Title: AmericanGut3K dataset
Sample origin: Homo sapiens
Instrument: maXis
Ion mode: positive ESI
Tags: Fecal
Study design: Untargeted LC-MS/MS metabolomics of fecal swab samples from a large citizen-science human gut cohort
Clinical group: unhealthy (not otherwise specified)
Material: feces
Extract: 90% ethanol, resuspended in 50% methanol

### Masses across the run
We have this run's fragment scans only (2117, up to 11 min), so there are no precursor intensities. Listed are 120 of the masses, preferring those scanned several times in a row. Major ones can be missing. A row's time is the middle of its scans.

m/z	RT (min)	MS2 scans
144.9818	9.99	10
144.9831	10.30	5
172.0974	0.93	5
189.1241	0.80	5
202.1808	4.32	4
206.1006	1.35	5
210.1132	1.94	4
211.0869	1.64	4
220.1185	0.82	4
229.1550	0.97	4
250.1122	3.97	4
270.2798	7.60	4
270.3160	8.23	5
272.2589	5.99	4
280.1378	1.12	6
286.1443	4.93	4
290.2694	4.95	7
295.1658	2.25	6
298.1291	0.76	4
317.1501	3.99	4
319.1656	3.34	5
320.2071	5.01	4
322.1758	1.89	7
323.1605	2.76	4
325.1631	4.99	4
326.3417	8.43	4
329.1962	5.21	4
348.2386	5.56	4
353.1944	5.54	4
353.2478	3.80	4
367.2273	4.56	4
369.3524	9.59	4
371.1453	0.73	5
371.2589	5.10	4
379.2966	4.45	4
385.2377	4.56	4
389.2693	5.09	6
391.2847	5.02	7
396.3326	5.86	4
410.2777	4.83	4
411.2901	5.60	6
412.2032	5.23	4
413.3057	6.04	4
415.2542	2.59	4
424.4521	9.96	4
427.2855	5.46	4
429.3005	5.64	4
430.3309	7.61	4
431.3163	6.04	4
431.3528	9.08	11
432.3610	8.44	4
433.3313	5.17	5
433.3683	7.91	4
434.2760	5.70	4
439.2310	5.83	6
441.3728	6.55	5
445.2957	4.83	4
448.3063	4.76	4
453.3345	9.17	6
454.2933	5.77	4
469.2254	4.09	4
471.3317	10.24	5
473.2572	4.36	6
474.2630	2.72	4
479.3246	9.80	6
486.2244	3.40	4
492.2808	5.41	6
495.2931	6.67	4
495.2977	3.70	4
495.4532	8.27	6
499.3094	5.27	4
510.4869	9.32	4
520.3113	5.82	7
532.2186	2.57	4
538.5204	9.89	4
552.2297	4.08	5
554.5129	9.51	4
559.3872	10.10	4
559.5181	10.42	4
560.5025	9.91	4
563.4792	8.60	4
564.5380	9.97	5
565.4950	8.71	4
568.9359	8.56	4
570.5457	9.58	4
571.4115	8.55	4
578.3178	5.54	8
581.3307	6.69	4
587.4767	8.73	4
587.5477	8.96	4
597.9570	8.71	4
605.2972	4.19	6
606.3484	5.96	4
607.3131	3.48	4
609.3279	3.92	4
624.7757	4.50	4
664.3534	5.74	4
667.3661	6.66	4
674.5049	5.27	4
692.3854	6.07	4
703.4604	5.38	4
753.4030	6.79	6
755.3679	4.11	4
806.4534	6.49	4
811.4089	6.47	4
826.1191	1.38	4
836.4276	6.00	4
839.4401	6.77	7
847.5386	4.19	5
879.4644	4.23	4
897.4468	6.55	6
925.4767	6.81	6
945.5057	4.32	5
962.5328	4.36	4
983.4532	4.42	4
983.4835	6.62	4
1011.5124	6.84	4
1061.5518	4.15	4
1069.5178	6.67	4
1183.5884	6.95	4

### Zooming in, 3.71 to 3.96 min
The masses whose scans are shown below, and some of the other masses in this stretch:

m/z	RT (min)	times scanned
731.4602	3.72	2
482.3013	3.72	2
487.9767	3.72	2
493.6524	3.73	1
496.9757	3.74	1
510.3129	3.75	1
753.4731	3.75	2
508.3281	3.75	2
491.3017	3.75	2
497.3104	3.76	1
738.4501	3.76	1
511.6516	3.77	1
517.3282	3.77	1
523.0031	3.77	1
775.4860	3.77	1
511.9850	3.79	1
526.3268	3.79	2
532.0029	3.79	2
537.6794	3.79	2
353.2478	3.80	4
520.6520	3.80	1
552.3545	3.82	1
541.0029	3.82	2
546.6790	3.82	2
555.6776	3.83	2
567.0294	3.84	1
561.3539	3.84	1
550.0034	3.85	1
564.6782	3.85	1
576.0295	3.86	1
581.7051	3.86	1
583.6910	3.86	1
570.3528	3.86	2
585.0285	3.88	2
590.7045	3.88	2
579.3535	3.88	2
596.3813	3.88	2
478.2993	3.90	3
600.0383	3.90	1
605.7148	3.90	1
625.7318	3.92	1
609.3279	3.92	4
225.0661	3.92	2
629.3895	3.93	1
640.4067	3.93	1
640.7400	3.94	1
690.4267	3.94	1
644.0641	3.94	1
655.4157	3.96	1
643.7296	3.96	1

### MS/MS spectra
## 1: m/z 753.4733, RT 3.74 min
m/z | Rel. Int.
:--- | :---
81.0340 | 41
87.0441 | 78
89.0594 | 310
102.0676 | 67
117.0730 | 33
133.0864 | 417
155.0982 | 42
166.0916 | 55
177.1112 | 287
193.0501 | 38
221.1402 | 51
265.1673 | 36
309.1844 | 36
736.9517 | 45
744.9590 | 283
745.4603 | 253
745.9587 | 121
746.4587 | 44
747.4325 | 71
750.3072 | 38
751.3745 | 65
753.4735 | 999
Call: By mass alone: 89.0594 C4H9O2+, 87.0441 C4H7O2+, 81.0340 C5H5O+. Commonly read as 89.0594 (polyethylene glycol unit), though other structures fit.

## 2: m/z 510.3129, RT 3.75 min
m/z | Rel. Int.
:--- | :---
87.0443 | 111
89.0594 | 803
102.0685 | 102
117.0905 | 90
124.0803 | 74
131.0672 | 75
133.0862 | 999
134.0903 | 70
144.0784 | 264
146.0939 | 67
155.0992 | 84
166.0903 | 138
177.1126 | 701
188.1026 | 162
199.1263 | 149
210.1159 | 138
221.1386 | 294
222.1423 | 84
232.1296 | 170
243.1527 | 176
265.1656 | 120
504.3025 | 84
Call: By mass alone: 89.0594 C4H9O2+, 87.0443 C4H7O2+. Commonly read as 89.0594 (polyethylene glycol unit), though other structures fit.

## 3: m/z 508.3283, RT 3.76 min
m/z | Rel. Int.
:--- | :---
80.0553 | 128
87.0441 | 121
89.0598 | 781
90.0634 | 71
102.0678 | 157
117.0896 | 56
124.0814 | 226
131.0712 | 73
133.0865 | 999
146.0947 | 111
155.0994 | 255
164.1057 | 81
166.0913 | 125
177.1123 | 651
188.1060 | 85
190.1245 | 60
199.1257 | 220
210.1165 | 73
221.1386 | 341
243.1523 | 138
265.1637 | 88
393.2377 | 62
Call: Best ion formula, uncertain: C28H46NO7+. This scan alone may not settle the call.
Peaks: 265.1637: C12H25O6+; 188.1060: C12H14NO+; 164.1057: C10H14NO+; 87.0441: C4H7O2+

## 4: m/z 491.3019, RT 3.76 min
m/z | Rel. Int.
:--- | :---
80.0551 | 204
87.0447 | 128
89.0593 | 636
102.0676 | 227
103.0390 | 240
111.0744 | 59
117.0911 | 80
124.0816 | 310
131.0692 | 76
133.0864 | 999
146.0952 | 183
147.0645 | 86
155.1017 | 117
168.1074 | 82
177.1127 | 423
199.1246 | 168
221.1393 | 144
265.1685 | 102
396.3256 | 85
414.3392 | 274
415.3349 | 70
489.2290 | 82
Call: Best ion formula, uncertain: C28H43O7+. This scan alone may not settle the call.
Peaks: 147.0645: C6H11O4+; 131.0692: C6H11O3+; 117.0911: C6H13O2+; 103.0390: C4H7O3+; 87.0447: C4H7O2+

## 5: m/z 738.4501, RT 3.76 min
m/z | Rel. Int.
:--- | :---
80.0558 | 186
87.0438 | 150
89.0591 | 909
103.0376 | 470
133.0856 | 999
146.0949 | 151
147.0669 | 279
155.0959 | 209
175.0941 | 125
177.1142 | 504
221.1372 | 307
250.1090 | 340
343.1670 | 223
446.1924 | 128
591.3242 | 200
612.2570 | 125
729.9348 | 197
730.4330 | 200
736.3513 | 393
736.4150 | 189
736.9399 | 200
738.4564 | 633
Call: By mass alone: 89.0591 C4H9O2+, 87.0438 C4H7O2+. Commonly read as 89.0591 (polyethylene glycol unit), though other structures fit.

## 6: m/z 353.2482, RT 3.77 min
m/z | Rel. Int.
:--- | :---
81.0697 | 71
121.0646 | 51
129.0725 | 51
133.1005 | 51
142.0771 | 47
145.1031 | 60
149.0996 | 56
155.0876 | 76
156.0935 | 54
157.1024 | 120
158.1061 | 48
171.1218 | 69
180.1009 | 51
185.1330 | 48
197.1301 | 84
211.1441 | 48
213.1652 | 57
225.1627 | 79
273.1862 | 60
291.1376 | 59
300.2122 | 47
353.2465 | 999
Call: Best ion formula, uncertain: C24H33O2+.

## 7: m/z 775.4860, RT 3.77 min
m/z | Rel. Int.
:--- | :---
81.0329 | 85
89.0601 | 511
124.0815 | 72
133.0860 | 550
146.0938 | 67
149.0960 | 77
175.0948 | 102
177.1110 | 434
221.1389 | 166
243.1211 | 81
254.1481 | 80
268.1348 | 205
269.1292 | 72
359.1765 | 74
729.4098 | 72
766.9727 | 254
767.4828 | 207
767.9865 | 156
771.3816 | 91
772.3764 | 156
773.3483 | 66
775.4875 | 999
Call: By mass alone: 149.0960 C10H13O+, 89.0601 C4H9O2+. Commonly read as 89.0601 (polyethylene glycol unit), though other structures fit.

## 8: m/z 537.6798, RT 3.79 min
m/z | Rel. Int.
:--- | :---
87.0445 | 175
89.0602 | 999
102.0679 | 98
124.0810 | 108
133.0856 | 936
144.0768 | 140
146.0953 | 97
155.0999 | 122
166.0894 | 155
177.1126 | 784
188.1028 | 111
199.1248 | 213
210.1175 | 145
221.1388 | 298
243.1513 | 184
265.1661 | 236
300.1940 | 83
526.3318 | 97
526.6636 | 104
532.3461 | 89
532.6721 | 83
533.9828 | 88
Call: By mass alone: 146.0953 C10H12N+, 89.0602 C4H9O2+, 87.0445 C4H7O2+. Commonly read as 89.0602 (polyethylene glycol unit), though other structures fit.

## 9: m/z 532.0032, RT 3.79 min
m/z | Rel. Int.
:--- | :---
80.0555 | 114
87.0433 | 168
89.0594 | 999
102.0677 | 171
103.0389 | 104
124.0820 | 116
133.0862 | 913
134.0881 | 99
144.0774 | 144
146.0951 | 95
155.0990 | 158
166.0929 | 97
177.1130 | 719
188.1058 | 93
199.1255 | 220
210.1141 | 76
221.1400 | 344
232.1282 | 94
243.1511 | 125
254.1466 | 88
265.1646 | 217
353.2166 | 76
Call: By mass alone: 103.0389 C4H7O3+, 89.0594 C4H9O2+, 87.0433 C4H7O2+. Commonly read as 89.0594 (polyethylene glycol unit), though other structures fit.

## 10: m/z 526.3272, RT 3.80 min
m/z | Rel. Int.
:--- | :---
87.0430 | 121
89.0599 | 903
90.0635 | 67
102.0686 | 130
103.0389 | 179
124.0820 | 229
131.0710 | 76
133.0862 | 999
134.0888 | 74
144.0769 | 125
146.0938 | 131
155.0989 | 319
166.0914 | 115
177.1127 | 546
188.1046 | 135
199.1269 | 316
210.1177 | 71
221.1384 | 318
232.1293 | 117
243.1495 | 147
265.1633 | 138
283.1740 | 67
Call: By mass alone: 131.0710 C6H11O3+, 103.0389 C4H7O3+, 89.0599 C4H9O2+, 87.0430 C4H7O2+. Commonly read as 89.0599 (polyethylene glycol unit), though other structures fit.

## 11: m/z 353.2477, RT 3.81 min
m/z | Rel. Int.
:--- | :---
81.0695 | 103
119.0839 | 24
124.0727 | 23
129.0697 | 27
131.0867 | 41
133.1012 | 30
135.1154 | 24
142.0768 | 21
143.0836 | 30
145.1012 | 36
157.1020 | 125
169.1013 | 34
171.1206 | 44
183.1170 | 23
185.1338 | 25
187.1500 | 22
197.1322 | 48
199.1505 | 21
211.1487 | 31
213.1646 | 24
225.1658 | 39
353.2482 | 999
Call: Best ion formula, uncertain: C24H33O2+. This scan alone may not settle the call.

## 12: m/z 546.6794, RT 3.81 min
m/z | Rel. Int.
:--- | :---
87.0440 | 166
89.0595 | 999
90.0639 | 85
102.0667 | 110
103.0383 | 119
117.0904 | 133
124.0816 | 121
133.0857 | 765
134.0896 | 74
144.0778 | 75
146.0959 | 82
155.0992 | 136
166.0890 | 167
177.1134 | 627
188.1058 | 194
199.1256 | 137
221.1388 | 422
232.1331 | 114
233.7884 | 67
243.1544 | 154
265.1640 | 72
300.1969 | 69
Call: By mass alone: 146.0959 C10H12N+, 103.0383 C4H7O3+, 89.0595 C4H9O2+, 87.0440 C4H7O2+. Commonly read as 89.0595 (polyethylene glycol unit), though other structures fit.

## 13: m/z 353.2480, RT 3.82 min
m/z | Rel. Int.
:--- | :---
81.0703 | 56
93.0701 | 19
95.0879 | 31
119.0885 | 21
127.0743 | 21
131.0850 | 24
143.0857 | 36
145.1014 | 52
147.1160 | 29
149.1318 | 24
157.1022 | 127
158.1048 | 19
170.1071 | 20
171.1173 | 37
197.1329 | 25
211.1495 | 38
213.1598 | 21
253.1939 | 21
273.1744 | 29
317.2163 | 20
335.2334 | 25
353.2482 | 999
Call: Best ion formula, uncertain: C24H33O2+.

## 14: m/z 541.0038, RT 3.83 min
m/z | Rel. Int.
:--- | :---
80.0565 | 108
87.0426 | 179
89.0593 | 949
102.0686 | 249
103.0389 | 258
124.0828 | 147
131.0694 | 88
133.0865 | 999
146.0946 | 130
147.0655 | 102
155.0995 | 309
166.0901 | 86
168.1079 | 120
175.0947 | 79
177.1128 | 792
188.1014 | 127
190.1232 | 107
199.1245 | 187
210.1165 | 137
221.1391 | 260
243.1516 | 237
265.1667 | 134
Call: By mass alone: 103.0389 C4H7O3+, 89.0593 C4H9O2+. Commonly read as 89.0593 (polyethylene glycol unit), though other structures fit.

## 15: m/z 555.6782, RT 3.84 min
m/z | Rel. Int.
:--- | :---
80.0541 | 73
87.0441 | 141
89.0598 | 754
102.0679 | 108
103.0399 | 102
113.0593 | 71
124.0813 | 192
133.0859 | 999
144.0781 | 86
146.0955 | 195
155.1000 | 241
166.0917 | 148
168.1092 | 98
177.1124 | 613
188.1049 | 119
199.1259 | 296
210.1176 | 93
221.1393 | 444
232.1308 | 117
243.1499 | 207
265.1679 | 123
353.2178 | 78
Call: By mass alone: 146.0955 C10H12N+, 89.0598 C4H9O2+, 87.0441 C4H7O2+. Commonly read as 89.0598 (polyethylene glycol unit), though other structures fit.

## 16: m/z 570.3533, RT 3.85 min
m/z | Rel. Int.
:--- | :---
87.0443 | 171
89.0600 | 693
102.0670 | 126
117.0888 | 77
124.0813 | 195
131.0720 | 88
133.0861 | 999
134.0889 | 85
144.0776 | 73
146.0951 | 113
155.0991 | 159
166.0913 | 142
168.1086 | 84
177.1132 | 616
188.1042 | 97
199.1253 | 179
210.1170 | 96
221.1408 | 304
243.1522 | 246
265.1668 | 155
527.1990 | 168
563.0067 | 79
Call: By mass alone: 89.0600 C4H9O2+, 87.0443 C4H7O2+. Commonly read as 89.0600 (polyethylene glycol unit), though other structures fit.

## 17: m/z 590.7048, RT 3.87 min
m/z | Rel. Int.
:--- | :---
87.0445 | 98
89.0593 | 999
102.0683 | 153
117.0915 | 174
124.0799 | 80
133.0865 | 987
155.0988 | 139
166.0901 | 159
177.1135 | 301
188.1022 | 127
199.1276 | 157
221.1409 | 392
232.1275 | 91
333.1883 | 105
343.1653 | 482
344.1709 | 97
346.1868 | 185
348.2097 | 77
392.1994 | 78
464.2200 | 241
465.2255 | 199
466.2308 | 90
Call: By mass alone: 117.0915 C6H13O2+, 89.0593 C4H9O2+, 87.0445 C4H7O2+. Commonly read as 89.0593 (polyethylene glycol unit), though other structures fit.

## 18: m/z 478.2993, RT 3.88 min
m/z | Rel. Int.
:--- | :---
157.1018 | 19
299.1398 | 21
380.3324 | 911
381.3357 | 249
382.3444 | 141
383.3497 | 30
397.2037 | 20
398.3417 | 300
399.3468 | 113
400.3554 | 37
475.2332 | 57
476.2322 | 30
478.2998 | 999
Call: Best ion formula, uncertain: C27H44NO4S+. Class: Steroids and steroid derivatives.
Peaks: 478.2998: C27H44NO4S+ (precursor); 398.3417: C27H44NO+; 382.3444: C27H44N+; 380.3324: C27H42N+

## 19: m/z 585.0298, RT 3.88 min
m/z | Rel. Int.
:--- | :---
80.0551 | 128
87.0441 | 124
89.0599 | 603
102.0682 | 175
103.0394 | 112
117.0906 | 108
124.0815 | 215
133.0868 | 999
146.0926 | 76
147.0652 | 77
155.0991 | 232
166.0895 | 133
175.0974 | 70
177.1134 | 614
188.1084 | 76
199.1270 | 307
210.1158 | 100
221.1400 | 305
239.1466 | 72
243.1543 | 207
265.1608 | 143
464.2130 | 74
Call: By mass alone: 103.0394 C4H7O3+, 89.0599 C4H9O2+, 87.0441 C4H7O2+. Commonly read as 89.0599 (polyethylene glycol unit), though other structures fit.

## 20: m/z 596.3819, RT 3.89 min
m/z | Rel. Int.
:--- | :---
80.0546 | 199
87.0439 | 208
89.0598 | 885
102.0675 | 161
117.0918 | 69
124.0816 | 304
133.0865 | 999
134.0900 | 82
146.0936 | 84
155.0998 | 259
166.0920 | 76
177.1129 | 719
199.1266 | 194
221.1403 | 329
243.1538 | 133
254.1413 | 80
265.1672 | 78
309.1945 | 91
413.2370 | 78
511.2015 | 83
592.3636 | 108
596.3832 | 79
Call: Best ion formula, uncertain: C32H54NO9+. This ion alone may not settle the call.
Peaks: 596.3832: C32H54NO9+ (precursor); 117.0918: C6H13O2+; 87.0439: C4H7O2+

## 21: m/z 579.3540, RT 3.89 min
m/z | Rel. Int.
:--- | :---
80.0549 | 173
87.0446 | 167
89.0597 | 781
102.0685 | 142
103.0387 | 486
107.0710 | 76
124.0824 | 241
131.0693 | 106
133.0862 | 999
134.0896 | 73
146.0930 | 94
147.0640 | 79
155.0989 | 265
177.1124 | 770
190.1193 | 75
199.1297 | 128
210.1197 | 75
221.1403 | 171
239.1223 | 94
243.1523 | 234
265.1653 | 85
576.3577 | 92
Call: Best ion formula, uncertain: C32H51O9+. This scan alone may not settle the call.
Peaks: 265.1653: C12H25O6+; 147.0640: C6H11O4+; 131.0693: C6H11O3+; 107.0710: C4H11O3+; 103.0387: C4H7O3+; 87.0446: C4H7O2+

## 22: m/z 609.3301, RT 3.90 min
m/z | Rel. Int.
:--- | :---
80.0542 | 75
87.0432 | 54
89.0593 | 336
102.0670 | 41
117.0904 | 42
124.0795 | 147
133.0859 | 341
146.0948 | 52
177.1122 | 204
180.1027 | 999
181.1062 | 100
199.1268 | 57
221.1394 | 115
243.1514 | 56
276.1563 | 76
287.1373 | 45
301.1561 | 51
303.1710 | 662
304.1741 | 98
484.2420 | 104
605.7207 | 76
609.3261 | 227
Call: Likely formula C33H44N4O7 ([M+H]+, ion C33H45N4O7+). Class: Tetrapyrroles and derivatives.
Peaks: 609.3261: C33H45N4O7+ (precursor); 484.2420: C26H34N3O6+; 303.1710: C17H23N2O3+; 287.1373: C16H19N2O3+; 117.0904: C6H13O2+; 87.0432: C4H7O2+

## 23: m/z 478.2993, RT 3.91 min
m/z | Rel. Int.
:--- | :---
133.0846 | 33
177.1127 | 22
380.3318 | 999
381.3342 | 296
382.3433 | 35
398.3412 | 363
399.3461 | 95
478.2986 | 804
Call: Best ion formula, uncertain: C27H44NO4S+. Class: Steroids and steroid derivatives.
Peaks: 478.2986: C27H44NO4S+ (precursor); 398.3412: C27H44NO+; 380.3318: C27H42N+

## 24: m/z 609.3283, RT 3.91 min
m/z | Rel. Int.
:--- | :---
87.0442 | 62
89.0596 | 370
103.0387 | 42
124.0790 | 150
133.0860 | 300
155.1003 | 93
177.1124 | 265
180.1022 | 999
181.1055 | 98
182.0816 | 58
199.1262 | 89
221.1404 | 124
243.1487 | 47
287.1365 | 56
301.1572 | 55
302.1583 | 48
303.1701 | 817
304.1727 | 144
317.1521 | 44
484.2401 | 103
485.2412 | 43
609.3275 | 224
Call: Likely formula C33H44N4O7 ([M+H]+, ion C33H45N4O7+). Class: Tetrapyrroles and derivatives.
Peaks: 609.3275: C33H45N4O7+ (precursor); 484.2401: C26H34N3O6+; 317.1521: C22H21O2+; 303.1701: C17H23N2O3+; 302.1583: C14H24NO6+; 301.1572: C22H21O+; 243.1487: C15H19N2O+; 182.0816: C9H12NO3+; 180.1022: C10H14NO2+; 103.0387: C4H7O3+; 87.0442: C4H7O2+

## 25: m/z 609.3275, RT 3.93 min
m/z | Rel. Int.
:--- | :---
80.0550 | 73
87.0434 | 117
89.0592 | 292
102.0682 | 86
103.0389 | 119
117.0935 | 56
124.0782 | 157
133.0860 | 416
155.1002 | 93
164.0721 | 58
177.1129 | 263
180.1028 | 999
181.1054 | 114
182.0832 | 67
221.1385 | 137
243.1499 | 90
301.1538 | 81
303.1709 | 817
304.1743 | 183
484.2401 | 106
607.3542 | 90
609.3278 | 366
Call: Likely formula C33H44N4O7 ([M+H]+, ion C33H45N4O7+). Class: Tetrapyrroles and derivatives.
Peaks: 609.3278: C33H45N4O7+ (precursor); 484.2401: C26H34N3O6+; 303.1709: C17H23N2O3+; 301.1538: C17H21N2O3+; 243.1499: C15H19N2O+; 103.0389: C4H7O3+; 87.0434: C4H7O2+

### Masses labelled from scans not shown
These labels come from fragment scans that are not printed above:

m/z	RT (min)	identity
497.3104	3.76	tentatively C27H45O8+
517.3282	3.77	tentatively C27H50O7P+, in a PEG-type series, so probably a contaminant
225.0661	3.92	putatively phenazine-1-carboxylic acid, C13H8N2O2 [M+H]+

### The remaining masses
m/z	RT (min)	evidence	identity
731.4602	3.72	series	probably an ethoxylated polymer, in a series 44.026 Da apart in neutral mass
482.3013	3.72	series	probably an ethoxylated polymer, in a series 44.026 Da apart in neutral mass
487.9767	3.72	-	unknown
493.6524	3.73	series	probably an ethoxylated polymer, in a series 44.026 Da apart in neutral mass
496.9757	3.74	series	probably an ethoxylated polymer, in a series 44.026 Da apart in neutral mass
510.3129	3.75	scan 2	unknown
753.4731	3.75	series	probably an ethoxylated polymer, in a series 44.026 Da apart in neutral mass
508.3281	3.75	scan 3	tentatively C28H46NO7+, in a PEG-type series, so probably a contaminant
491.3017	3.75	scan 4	tentatively C28H43O7+
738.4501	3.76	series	probably an ethoxylated polymer, in a series 44.026 Da apart in neutral mass
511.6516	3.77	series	probably an ethoxylated polymer, in a series 44.026 Da apart in neutral mass
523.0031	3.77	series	probably an ethoxylated polymer, in a series 44.026 Da apart in neutral mass
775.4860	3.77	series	probably an ethoxylated polymer, in a series 44.026 Da apart in neutral mass
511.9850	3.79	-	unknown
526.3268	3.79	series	probably an ethoxylated polymer, in a series 44.026 Da apart in neutral mass
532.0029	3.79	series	probably an ethoxylated polymer, in a series 44.026 Da apart in neutral mass
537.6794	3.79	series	probably an ethoxylated polymer, in a series 44.026 Da apart in neutral mass
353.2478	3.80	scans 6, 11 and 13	tentatively C24H33O2+
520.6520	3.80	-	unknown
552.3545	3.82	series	probably an ethoxylated polymer, in a series 44.026 Da apart in neutral mass
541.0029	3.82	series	probably an ethoxylated polymer, in a series 44.026 Da apart in neutral mass
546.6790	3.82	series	probably an ethoxylated polymer, in a series 44.026 Da apart in neutral mass
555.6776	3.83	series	probably an ethoxylated polymer, in a series 44.026 Da apart in neutral mass
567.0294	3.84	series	probably an ethoxylated polymer, in a series 44.026 Da apart in neutral mass
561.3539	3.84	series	probably an ethoxylated polymer, in a series 44.026 Da apart in neutral mass
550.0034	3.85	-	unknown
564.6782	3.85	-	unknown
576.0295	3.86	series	probably an ethoxylated polymer, in a series 44.026 Da apart in neutral mass
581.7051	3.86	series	probably an ethoxylated polymer, in a series 44.026 Da apart in neutral mass
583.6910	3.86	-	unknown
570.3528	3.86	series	probably an ethoxylated polymer, in a series 44.026 Da apart in neutral mass
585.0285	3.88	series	probably an ethoxylated polymer, in a series 44.026 Da apart in neutral mass
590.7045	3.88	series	probably an ethoxylated polymer, in a series 44.026 Da apart in neutral mass
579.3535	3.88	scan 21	tentatively C32H51O9+
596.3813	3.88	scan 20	tentatively C32H54NO9+, in a PEG-type series, so probably a contaminant
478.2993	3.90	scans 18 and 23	tentatively C27H44NO4S+
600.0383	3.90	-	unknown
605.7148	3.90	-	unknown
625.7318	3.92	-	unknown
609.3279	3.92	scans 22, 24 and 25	probably C33H44N4O7 [M+H]+
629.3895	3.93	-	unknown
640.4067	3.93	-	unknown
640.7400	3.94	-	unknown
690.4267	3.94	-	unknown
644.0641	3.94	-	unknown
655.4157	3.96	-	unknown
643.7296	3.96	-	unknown